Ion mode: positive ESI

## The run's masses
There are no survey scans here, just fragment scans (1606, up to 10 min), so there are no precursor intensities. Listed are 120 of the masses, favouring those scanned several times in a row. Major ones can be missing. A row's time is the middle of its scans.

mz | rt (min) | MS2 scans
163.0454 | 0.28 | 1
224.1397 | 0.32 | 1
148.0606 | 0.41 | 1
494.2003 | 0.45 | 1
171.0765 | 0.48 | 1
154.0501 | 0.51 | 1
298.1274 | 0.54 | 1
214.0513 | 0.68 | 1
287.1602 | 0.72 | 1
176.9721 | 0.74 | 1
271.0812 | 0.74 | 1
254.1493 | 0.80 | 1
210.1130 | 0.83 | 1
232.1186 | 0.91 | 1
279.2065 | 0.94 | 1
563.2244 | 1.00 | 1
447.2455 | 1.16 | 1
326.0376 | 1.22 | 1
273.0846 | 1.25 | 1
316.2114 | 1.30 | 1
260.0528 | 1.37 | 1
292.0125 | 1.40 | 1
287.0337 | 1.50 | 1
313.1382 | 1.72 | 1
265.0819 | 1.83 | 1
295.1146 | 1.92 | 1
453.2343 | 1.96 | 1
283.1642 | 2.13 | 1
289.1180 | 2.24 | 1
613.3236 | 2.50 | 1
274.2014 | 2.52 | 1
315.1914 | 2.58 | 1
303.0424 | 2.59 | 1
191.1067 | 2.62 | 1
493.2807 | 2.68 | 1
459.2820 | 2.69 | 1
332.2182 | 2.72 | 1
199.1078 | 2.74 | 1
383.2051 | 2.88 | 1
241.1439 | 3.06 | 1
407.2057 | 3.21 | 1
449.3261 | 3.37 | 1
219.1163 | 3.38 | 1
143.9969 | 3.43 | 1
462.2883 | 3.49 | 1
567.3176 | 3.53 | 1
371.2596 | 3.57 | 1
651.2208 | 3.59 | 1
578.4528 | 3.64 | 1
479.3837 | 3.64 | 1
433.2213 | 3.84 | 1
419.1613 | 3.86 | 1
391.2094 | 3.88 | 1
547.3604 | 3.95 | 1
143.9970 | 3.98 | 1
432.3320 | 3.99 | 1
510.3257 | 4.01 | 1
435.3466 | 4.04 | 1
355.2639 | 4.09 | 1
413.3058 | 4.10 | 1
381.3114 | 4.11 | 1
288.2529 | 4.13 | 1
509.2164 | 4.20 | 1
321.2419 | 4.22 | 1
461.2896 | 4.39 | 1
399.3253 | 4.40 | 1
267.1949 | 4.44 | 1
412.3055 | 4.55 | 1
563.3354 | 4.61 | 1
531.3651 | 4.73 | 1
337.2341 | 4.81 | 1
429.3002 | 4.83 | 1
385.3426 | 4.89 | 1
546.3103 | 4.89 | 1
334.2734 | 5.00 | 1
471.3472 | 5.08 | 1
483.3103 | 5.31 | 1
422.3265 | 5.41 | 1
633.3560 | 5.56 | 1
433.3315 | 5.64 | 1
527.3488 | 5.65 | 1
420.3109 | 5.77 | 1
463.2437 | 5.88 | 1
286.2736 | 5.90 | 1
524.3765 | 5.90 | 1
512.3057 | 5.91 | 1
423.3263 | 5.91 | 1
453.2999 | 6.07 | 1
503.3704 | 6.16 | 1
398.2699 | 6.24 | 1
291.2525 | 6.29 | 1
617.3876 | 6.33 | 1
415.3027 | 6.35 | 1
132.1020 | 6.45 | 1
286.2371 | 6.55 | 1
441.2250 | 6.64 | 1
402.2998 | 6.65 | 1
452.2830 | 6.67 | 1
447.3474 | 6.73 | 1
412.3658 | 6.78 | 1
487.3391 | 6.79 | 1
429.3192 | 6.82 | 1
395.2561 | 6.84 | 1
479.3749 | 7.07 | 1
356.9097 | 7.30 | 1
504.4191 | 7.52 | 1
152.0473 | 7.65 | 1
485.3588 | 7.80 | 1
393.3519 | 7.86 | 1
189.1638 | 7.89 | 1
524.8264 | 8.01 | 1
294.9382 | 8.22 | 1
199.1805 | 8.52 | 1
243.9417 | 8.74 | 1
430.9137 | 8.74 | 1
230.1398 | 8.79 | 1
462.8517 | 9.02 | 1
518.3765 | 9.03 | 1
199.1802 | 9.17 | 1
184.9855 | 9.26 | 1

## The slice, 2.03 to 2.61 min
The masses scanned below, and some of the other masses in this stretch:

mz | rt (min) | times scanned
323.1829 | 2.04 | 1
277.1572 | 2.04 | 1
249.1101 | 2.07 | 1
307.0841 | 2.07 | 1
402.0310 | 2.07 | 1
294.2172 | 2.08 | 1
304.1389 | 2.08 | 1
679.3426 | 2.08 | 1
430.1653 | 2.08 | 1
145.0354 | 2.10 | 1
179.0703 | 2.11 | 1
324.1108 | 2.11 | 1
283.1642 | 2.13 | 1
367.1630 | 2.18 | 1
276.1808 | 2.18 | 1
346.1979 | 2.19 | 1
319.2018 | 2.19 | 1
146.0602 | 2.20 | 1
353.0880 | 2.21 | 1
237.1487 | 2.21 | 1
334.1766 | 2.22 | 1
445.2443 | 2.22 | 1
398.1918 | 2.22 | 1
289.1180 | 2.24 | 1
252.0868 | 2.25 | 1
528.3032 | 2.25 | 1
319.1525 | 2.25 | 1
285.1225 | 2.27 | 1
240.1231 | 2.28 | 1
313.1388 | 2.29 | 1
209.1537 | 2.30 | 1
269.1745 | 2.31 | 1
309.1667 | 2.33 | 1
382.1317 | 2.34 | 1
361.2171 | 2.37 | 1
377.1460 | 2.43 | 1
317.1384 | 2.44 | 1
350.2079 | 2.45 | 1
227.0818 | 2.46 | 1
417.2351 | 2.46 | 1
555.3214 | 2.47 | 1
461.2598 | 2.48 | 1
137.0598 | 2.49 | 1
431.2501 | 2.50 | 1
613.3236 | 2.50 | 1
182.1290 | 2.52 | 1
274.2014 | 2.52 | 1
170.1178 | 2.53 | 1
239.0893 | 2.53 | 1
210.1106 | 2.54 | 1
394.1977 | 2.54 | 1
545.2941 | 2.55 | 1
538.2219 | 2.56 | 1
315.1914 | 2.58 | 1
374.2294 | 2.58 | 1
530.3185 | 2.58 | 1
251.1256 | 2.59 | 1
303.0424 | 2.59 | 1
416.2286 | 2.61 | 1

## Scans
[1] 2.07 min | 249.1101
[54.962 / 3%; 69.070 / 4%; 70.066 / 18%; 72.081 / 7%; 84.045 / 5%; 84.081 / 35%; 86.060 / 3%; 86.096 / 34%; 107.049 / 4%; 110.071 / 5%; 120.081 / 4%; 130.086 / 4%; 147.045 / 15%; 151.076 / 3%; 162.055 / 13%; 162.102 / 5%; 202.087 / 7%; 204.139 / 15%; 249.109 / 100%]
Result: Low-mass fragments fit 120.081 C8H10N+, 107.049 C7H7O+, 86.096 C5H12N+, 86.060 C4H8NO+, 84.081 C5H10N+, 84.045 C4H6NO+, 72.081 C4H10N+, 70.066 C4H8N+, 69.070 C5H9+. Often a marker: 86.096 (leucine or isoleucine immonium), 84.081 (lysine or pipecolate immonium), 70.066 (proline immonium); isomers are possible. No confident formula. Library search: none.

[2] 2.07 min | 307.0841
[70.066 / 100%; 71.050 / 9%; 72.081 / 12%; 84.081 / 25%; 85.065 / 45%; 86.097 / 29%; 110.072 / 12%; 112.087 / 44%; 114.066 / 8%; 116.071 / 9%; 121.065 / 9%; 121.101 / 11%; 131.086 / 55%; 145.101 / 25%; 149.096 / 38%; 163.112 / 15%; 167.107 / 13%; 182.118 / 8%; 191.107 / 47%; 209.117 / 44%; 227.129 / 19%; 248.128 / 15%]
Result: Losses from the precursor: SO3 to 227.129. Low-mass fragments fit 163.112 C11H15O+, 149.096 C10H13O+, 145.101 C11H13+, 131.086 C10H11+, 121.101 C9H13+, 116.071 C5H10NO2+, 114.066 C4H8N3O+, 86.097 C5H12N+, 85.065 C5H9O+, 84.081 C5H10N+, 72.081 C4H10N+, 71.050 C4H7O+, 70.066 C4H8N+. Often a marker: 86.097 (leucine or isoleucine immonium), 84.081 (lysine or pipecolate immonium), 70.066 (proline immonium); isomers are possible. Tentative formulas, best first: C15H16ClN2O3+ 0.08. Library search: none.

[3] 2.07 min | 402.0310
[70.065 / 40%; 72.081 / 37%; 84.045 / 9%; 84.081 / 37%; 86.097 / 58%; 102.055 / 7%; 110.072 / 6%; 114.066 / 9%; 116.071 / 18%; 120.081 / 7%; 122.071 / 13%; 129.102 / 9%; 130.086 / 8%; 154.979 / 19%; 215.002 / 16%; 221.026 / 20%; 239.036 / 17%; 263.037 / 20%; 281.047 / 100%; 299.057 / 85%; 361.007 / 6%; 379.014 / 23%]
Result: Low-mass fragments fit 122.071 C6H8N3+, 120.081 C8H10N+, 116.071 C5H10NO2+, 102.055 C4H8NO2+, 86.097 C5H12N+, 84.081 C5H10N+, 84.045 C4H6NO+, 72.081 C4H10N+, 70.065 C4H8N+. Often a marker: 86.097 (leucine or isoleucine immonium), 84.081 (lysine or pipecolate immonium), 70.065 (proline immonium); isomers are possible. Tentative formulas, best first: C18H13ClN3O4S+ 0.21. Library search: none.

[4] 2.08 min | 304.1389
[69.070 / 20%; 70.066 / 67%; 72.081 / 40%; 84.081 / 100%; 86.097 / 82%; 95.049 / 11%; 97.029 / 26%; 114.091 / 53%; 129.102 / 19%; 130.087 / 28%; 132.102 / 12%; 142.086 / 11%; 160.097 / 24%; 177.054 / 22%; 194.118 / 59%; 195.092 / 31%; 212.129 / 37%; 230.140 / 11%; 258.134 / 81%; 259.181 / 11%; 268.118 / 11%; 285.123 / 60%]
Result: Formula only (level 4): ion C13H22NO7+; adduct uncertain.
Fragment ions:
  69.070 C5H9+
  70.066 C4H8N+
  72.081 C4H10N+
  84.081 C5H10N+
  86.097 C5H12N+
  95.049 C6H7O+
  97.029 C5H5O2+
  114.091 C6H12NO+ loss of C7H10O6
  130.087 C6H12NO2+ loss of C7H10O5
  132.102 C6H14NO2+ loss of C7H8O5
  142.086 C7H12NO2+ loss of C6H10O5
  160.097 C7H14NO3+ loss of C6H8O4
  177.054 C10H9O3+
  194.118 C11H16NO2+ loss of C2H6O5
  212.129 C11H18NO3+ loss of C2H4O4
  230.140 C11H20NO4+ loss of C2H2O3
  258.134 C12H20NO5+ loss of CH2O2
  268.118 C13H18NO5+ loss of 2 H2O

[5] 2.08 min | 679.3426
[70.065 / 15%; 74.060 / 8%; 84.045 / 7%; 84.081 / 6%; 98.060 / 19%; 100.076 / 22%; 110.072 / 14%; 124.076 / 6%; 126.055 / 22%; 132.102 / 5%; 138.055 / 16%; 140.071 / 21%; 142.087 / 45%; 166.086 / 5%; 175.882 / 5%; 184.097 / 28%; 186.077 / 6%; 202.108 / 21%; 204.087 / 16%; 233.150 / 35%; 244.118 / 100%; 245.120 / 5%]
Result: Low-mass fragments fit 142.087 C7H12NO2+, 126.055 C6H8NO2+, 124.076 C7H10NO+, 100.076 C5H10NO+, 98.060 C5H8NO+, 84.081 C5H10N+, 84.045 C4H6NO+, 74.060 C3H8NO+, 70.065 C4H8N+. No confident formula. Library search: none.

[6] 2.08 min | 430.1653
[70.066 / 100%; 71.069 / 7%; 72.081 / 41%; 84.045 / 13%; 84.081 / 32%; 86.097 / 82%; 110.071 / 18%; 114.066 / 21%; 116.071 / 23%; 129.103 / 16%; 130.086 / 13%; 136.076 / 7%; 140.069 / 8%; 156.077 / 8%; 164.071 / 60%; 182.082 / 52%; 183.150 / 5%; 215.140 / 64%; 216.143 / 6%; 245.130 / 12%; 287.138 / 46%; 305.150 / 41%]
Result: Low-mass fragments fit 136.076 C8H10NO+, 129.103 C6H13N2O+, 116.071 C5H10NO2+, 110.071 C5H8N3+, 86.097 C5H12N+, 84.081 C5H10N+, 84.045 C4H6NO+, 72.081 C4H10N+, 70.066 C4H8N+. Often a marker: 110.071 (histidine immonium), 86.097 (leucine or isoleucine immonium), 84.081 (lysine or pipecolate immonium); isomers are possible. Tentative formulas, best first: C18H28N3O7S+ 0.10. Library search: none.

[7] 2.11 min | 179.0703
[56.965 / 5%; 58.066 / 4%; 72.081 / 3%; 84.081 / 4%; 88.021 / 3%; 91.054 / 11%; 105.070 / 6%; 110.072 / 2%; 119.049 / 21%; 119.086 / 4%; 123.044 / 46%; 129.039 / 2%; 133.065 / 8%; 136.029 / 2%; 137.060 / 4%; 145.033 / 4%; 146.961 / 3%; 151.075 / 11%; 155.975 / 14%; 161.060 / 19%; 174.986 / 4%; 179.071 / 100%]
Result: Likely formula C10H10O3 ([M+H]+, ion C10H11O3+).
Fragment ions:
  91.054 C7H7+ loss of C3H4O3
  105.070 C8H9+ loss of C2H2O3
  119.049 C8H7O+ loss of C2H4O2
  123.044 C7H7O2+ loss of C3H4O
  133.065 C9H9O+ loss of CH2O2
  137.060 C8H9O2+ loss of C2H2O
  151.075 C9H11O2+ loss of CO
  161.060 C10H9O2+ loss of H2O
  179.071 precursor
Possible structures for C10H10O3 [M+H]+ (probability):
  17% 5,6-dihydroxy-2-methyl-2,3-dihydroinden-1-one, CC1Cc2cc(O)c(O)cc2C1=O
  4% 3-(3,4-dihydroxyphenyl)-2-methylprop-2-enal, CC(C=O)=Cc1ccc(O)c(O)c1
  3% 6,7-dihydroxy-3,4-dihydro-2H-naphthalen-1-one, O=C1CCCc2cc(O)c(O)cc21
  76% other

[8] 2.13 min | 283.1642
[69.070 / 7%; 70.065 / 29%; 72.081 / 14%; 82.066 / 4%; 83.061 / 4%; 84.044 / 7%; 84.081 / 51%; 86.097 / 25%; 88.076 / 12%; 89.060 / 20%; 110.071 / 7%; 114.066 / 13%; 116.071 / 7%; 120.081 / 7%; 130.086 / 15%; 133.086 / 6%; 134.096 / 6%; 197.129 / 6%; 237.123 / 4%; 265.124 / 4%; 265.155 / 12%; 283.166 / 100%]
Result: Losses from the precursor: H2O to 265.155. Tentative formulas, best first: C14H23N2O4+ 0.71. Top candidate: [M+H]+ of C14H22N2O4. Under C14H23N2O4+: assigned ions: 265.155 C14H21N2O3+, 237.123 C12H17N2O3+, 197.129 C10H17N2O2+, 134.096 C9H12N+, 130.086 C6H12NO2+, 120.081 C8H10N+, 116.071 C5H10NO2+, 88.076 C4H10NO+, 86.097 C5H12N+, 84.081 C5H10N+, 84.044 C4H6NO+, 83.061 C4H7N2+, 82.066 C5H8N+, 72.081 C4H10N+, 70.065 C4H8N+, 69.070 C5H9+. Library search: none.

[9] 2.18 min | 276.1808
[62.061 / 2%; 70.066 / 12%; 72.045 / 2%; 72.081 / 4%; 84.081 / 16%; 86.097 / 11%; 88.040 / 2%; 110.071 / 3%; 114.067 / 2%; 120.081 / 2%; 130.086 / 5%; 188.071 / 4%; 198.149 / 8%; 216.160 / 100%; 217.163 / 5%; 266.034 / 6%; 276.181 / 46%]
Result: Likely formula C13H25NO5 ([M+H]+, ion C13H26NO5+).
Fragment ions:
  70.066 C4H8N+
  72.081 C4H10N+
  84.081 C5H10N+ loss of C8H16O5
  86.097 C5H12N+ loss of C8H14O5
  130.086 C6H12NO2+ loss of C7H14O3
  198.149 C11H20NO2+ loss of C2H6O3
  216.160 C11H22NO3+ loss of C2H4O2
  276.181 precursor

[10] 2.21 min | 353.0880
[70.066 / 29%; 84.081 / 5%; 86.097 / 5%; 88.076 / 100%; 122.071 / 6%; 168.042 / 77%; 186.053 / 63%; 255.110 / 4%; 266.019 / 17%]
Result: Likely metal adduct ion.

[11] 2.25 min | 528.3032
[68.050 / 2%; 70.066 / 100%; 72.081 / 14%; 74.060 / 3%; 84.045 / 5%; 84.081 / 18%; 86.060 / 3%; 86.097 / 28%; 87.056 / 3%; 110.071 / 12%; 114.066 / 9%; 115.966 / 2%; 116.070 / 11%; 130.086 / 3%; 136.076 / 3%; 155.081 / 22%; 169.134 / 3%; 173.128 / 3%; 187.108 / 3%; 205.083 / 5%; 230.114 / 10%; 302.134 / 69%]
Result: Likely formula C24H41N5O8 ([M+H]+, ion C24H42N5O8+). Class: Polypeptides.
Fragment ions:
  70.066 C4H8N+
  72.081 C4H10N+
  84.045 C4H6NO+
  84.081 C5H10N+
  86.097 C5H12N+
  110.071 C5H8N3+
  114.066 C4H8N3O+
  116.070 C5H10NO2+
  155.081 C7H11N2O2+
  205.083 C7H13N2O5+
  230.114 C9H16N3O4+
  302.134 C12H20N3O6+

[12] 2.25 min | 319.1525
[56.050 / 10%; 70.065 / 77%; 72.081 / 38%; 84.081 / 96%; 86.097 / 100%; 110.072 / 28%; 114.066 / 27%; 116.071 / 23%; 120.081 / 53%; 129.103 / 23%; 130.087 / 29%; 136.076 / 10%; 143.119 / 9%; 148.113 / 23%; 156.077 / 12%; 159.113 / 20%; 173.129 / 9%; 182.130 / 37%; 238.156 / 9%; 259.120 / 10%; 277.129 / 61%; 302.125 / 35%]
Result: Losses from the precursor: NH3 to 302.125. Tentative formulas, best first: C14H19N6O3+ 0.50. Top candidate: [M+H]+ of C14H18N6O3. Under C14H19N6O3+: peaks explained: 302.125 C14H16N5O3+, 277.129 C13H17N4O3+, 259.120 C13H15N4O2+, 182.130 C9H16N3O+, 159.113 C7H15N2O2+, 156.077 C6H10N3O2+, 148.113 C10H14N+, 143.119 C7H15N2O+, 136.076 C8H10NO+, 130.087 C6H12NO2+, 129.103 C6H13N2O+, 120.081 C8H10N+, 116.071 C5H10NO2+, 114.066 C4H8N3O+, 110.072 C5H8N3+, 86.097 C5H12N+, 84.081 C5H10N+, 72.081 C4H10N+, 70.065 C4H8N+, 56.050 C3H6N+. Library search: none.

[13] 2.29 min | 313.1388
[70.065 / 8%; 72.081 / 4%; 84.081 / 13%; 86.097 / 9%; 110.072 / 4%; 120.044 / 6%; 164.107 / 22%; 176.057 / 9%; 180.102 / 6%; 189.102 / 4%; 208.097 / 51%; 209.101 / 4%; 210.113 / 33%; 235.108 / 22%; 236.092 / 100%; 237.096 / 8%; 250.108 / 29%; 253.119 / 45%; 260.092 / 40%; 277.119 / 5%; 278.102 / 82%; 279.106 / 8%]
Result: Tentative composition C14H21N2O6+.
Fragment ions:
  70.065 C4H8N+
  72.081 C4H10N+
  84.081 C5H10N+
  86.097 C5H12N+
  120.044 C7H6NO+ loss of C7H15NO5
  164.107 C10H14NO+ loss of C4H7NO5
  180.102 C10H14NO2+ loss of C4H7NO4
  189.102 C11H13N2O+ loss of C3H8O5
  208.097 C11H14NO3+ loss of C3H7NO3
  210.113 C11H16NO3+ loss of C3H5NO3
  235.108 C12H15N2O3+ loss of C2H6O3
  236.092 C12H14NO4+ loss of C2H7NO2
  250.108 C13H16NO4+ loss of CH5NO2
  253.119 C12H17N2O4+ loss of C2H4O2
  260.092 C14H14NO4+ loss of 2 H2O + NH3
  277.119 C14H17N2O4+ loss of 2 H2O
  278.102 C14H16NO5+ loss of H2O + NH3

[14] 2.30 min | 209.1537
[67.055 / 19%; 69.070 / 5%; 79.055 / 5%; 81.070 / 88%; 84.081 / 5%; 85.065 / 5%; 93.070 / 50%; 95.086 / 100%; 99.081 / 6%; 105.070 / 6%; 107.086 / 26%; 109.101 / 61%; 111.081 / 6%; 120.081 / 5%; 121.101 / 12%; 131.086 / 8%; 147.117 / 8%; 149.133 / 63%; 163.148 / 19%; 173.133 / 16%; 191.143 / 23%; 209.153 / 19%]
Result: The ion is C13H21O2+.
Fragment ions:
  67.055 C5H7+ loss of C8H14O2
  69.070 C5H9+ loss of C8H12O2
  79.055 C6H7+ loss of C7H14O2
  81.070 C6H9+ loss of C7H12O2
  85.065 C5H9O+ loss of C8H12O
  93.070 C7H9+ loss of C6H12O2
  95.086 C7H11+ loss of C6H10O2
  99.081 C6H11O+ loss of C7H10O
  105.070 C8H9+ loss of C5H12O2
  107.086 C8H11+ loss of C5H10O2
  109.101 C8H13+ loss of C5H8O2
  111.081 C7H11O+ loss of C6H10O
  121.101 C9H13+ loss of C4H8O2
  131.086 C10H11+
  147.117 C11H15+ loss of C2H6O2
  149.133 C11H17+ loss of C2H4O2
  163.148 C12H19+ loss of CH2O2
  173.133 C13H17+ loss of 2 H2O
  191.143 C13H19O+ loss of H2O
  209.153 precursor

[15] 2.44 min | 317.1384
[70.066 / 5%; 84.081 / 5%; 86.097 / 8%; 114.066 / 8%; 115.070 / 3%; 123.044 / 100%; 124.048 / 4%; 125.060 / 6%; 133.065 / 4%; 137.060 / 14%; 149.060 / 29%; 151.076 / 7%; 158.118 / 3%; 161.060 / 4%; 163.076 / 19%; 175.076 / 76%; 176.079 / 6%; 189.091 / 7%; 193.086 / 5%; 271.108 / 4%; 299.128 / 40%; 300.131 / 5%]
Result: The ion is C18H21O5+.
Fragment ions:
  123.044 C7H7O2+ loss of C11H14O3
  125.060 C7H9O2+ loss of C11H12O3
  137.060 C8H9O2+ loss of C10H12O3
  149.060 C9H9O2+ loss of C9H12O3
  151.076 C9H11O2+ loss of C9H10O3
  163.076 C10H11O2+ loss of C8H10O3
  175.076 C11H11O2+ loss of C7H10O3
  189.091 C12H13O2+ loss of C6H8O3
  193.086 C11H13O3+ loss of C7H8O2
  299.128 C18H19O4+ loss of H2O

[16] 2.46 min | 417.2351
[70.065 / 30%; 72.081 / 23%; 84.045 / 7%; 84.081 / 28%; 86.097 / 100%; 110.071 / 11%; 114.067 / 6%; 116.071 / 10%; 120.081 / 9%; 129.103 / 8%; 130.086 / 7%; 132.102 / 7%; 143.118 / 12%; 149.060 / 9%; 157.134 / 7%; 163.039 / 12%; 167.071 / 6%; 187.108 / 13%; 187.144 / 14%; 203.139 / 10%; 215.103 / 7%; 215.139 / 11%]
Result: Tentative composition C18H33N4O7+.
Fragment ions:
  70.065 C4H8N+
  72.081 C4H10N+
  84.045 C4H6NO+
  84.081 C5H10N+
  86.097 C5H12N+
  110.071 C5H8N3+
  114.067 C4H8N3O+
  116.071 C5H10NO2+
  120.081 C8H10N+
  129.103 C6H13N2O+
  130.086 C6H12NO2+
  132.102 C6H14NO2+
  143.118 C7H15N2O+
  149.060 C9H9O2+
  157.134 C8H17N2O+
  163.039 C9H7O3+
  167.071 C9H11O3+
  187.108 C8H15N2O3+
  187.144 C9H19N2O2+
  203.139 C9H19N2O3+
  215.103 C9H15N2O4+
  215.139 C10H19N2O3+

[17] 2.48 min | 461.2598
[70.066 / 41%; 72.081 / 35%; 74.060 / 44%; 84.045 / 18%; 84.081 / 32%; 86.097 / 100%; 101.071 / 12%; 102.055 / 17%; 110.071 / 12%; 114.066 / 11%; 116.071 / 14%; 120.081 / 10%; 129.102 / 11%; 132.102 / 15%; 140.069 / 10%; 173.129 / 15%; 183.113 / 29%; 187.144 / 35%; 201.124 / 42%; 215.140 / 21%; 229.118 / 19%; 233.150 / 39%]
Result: Likely formula C20H36N4O8 ([M+H]+, ion C20H37N4O8+).
Fragment ions:
  70.066 C4H8N+
  72.081 C4H10N+
  74.060 C3H8NO+
  84.045 C4H6NO+
  84.081 C5H10N+
  86.097 C5H12N+
  101.071 C4H9N2O+
  102.055 C4H8NO2+
  110.071 C5H8N3+
  114.066 C4H8N3O+
  116.071 C5H10NO2+
  120.081 C8H10N+
  129.102 C6H13N2O+
  132.102 C6H14NO2+
  140.069 C5H8N4O+•
  173.129 C8H17N2O2+
  183.113 C9H15N2O2+
  187.144 C9H19N2O2+
  201.124 C9H17N2O3+
  215.140 C10H19N2O3+
  229.118 C10H17N2O4+
  233.150 C10H21N2O4+

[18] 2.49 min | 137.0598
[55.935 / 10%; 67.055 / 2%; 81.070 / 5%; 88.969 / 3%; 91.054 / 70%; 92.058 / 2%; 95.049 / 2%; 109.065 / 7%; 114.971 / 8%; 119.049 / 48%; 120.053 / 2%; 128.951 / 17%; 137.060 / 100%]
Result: [M+H]+ of Phenylacetic acid (C8H8O2); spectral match. O=C(O)Cc1ccccc1. Compound class: Benzene and substituted derivatives.
Fragment ions:
  67.055 C5H7+ loss of C3H2O2
  81.070 C6H9+ loss of C2O2
  91.054 C7H7+ benzyl/tropylium
  95.049 C6H7O+ loss of C2H2O
  109.065 C7H9O+ loss of CO
  119.049 C8H7O+ loss of H2O
  137.060 precursor

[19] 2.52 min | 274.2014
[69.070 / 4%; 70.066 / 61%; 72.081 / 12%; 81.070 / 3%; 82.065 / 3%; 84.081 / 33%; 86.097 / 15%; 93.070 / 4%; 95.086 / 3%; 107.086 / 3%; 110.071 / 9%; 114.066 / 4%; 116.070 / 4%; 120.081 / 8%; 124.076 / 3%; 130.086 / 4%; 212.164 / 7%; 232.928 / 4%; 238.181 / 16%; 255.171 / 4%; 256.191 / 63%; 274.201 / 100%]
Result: Likely formula C14H27NO4 ([M+H]+, ion C14H28NO4+).
Fragment ions:
  69.070 C5H9+
  70.066 C4H8N+
  72.081 C4H10N+
  81.070 C6H9+ loss of C8H19NO4
  82.065 C5H8N+ loss of C9H20O4
  84.081 C5H10N+ loss of C9H18O4
  86.097 C5H12N+ loss of C9H16O4
  93.070 C7H9+
  95.086 C7H11+ loss of C7H17NO4
  107.086 C8H11+
  116.070 C5H10NO2+ loss of C9H18O2
  120.081 C8H10N+
  124.076 C7H10NO+
  130.086 C6H12NO2+ loss of C8H16O2
  212.164 C12H22NO2+ loss of C2H6O2
  238.181 C14H24NO2+ loss of 2 H2O
  256.191 C14H26NO3+ loss of H2O
  274.201 precursor

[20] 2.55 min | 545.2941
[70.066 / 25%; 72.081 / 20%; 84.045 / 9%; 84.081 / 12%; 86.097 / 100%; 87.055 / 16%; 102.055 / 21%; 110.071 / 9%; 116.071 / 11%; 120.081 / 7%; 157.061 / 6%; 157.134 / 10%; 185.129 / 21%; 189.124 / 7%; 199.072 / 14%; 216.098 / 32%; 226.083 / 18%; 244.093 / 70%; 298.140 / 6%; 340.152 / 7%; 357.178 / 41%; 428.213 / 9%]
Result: Likely formula C23H40N6O9 ([M+H]+, ion C23H41N6O9+). Class: Carboxylic acids and derivatives.
Fragment ions:
  70.066 C4H8N+
  72.081 C4H10N+
  84.045 C4H6NO+
  84.081 C5H10N+
  86.097 C5H12N+
  87.055 C3H7N2O+
  102.055 C4H8NO2+
  110.071 C5H8N3+
  116.071 C5H10NO2+
  120.081 C8H10N+
  157.061 C6H9N2O3+
  157.134 C8H17N2O+
  185.129 C9H17N2O2+
  189.124 C8H17N2O3+
  216.098 C8H14N3O4+
  226.083 C9H12N3O4+
  244.093 C9H14N3O5+
  298.140 C13H20N3O5+
  340.152 C15H22N3O6+
  357.178 C15H25N4O6+ loss of C8H16N2O3
  428.213 C18H30N5O7+ loss of C5H11NO2

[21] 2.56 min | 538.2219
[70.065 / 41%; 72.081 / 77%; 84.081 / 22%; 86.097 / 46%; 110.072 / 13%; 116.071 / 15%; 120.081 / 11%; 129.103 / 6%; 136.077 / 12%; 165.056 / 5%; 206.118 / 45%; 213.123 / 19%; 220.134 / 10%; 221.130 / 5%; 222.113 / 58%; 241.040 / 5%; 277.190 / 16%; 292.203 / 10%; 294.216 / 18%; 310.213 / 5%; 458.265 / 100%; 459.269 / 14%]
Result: Likely formula C25H35N3O8S ([M+H]+, ion C25H36N3O8S+).
Fragment ions:
  70.065 C4H8N+
  72.081 C4H10N+
  84.081 C5H10N+
  86.097 C5H12N+
  110.072 C5H8N3+
  116.071 C5H10NO2+
  120.081 C8H10N+
  129.103 C6H13N2O+
  136.077 C8H10NO+
  165.056 C9H9O3+
  206.118 C12H16NO2+
  213.123 C10H17N2O3+
  220.134 C13H18NO2+
  222.113 C12H16NO3+
  277.190 C16H25N2O2+
  292.203 C16H26N3O2+
  310.213 C16H28N3O3+
  458.265 C25H36N3O5+ loss of SO3

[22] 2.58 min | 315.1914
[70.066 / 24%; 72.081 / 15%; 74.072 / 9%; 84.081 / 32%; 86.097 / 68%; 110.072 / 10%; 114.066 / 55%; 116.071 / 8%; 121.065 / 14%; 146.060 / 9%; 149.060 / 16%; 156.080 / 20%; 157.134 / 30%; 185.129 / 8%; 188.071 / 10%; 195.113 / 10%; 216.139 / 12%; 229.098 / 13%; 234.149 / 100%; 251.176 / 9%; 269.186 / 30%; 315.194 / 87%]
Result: Tentative composition C15H27N2O5+. Class: Carboxylic acids and derivatives.
Fragment ions:
  70.066 C4H8N+
  72.081 C4H10N+
  84.081 C5H10N+
  86.097 C5H12N+
  121.065 C8H9O+ loss of C7H18N2O4
  146.060 C9H8NO+
  149.060 C9H9O2+
  156.080 C11H10N+
  157.134 C8H17N2O+ loss of C7H10O4
  185.129 C9H17N2O2+ loss of C6H10O3
  195.113 C10H15N2O2+ loss of C5H12O3
  216.139 C14H18NO+
  234.149 C14H20NO2+
  251.176 C14H23N2O2+ loss of CH2O2 + H2O
  269.186 C14H25N2O3+ loss of CH2O2
  315.194 precursor

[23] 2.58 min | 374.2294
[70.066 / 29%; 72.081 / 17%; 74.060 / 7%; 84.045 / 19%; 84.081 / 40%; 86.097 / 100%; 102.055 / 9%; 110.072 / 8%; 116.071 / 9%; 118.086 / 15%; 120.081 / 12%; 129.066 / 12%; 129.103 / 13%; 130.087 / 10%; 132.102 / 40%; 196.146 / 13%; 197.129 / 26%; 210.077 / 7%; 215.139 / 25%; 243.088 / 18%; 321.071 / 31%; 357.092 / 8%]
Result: Low-mass fragments fit 130.087 C6H12NO2+, 129.103 C6H13N2O+, 129.066 C5H9N2O2+, 120.081 C8H10N+, 118.086 C5H12NO2+, 116.071 C5H10NO2+, 102.055 C4H8NO2+, 86.097 C5H12N+, 84.081 C5H10N+, 84.045 C4H6NO+, 74.060 C3H8NO+, 72.081 C4H10N+, 70.066 C4H8N+. Often a marker: 86.097 (leucine or isoleucine immonium), 84.081 (lysine or pipecolate immonium), 84.045 (glutamate or glutamine fragment); isomers are possible. No confident formula. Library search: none.

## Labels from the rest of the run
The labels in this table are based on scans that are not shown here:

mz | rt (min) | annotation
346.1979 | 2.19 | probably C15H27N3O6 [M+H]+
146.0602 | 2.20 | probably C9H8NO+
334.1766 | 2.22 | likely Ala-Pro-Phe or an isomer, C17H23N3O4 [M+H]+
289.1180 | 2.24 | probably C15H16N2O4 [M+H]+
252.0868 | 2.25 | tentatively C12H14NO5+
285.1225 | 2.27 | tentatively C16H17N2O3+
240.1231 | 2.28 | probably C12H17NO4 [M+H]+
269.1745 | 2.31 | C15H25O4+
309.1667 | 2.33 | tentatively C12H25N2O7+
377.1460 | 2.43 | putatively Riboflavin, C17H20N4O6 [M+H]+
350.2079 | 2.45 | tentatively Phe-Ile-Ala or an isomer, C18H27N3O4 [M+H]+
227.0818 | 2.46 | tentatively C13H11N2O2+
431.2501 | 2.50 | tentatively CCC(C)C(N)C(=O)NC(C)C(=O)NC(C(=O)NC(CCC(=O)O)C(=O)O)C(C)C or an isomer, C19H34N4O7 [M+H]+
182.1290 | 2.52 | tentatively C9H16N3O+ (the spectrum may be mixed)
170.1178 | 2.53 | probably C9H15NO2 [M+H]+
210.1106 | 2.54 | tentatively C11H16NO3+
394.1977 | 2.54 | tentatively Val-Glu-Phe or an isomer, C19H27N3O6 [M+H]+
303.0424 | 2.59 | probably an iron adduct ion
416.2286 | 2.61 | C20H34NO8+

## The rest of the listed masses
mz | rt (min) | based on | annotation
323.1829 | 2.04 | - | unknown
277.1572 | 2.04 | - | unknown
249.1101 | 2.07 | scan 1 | unknown
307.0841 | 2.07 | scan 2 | unknown
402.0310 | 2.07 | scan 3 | unknown
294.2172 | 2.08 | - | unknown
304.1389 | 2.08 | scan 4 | C13H22NO7+
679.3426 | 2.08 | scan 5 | unknown
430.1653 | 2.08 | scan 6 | unknown
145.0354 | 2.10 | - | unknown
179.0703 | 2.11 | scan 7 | probably C10H10O3 [M+H]+
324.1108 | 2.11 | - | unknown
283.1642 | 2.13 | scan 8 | unknown
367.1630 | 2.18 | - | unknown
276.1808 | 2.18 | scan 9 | probably C13H25NO5 [M+H]+
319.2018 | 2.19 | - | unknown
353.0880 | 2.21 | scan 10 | probably a metal adduct ion
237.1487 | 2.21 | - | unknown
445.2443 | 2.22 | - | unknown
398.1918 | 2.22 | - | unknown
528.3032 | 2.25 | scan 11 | probably C24H41N5O8 [M+H]+
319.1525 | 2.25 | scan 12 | unknown
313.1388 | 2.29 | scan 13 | tentatively C14H21N2O6+
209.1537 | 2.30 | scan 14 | C13H21O2+
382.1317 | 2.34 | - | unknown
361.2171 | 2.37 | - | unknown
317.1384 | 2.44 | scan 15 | C18H21O5+
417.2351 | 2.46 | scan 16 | tentatively C18H33N4O7+
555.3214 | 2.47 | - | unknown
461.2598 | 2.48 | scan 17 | probably C20H36N4O8 [M+H]+
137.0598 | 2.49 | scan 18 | putatively Phenylacetic acid, C8H8O2 [M+H]+
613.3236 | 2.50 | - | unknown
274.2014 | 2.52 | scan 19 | probably C14H27NO4 [M+H]+
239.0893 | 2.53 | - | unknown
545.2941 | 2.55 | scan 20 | probably C23H40N6O9 [M+H]+
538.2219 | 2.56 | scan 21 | probably C25H35N3O8S [M+H]+
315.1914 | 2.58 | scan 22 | tentatively C15H27N2O5+
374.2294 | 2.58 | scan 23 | unknown
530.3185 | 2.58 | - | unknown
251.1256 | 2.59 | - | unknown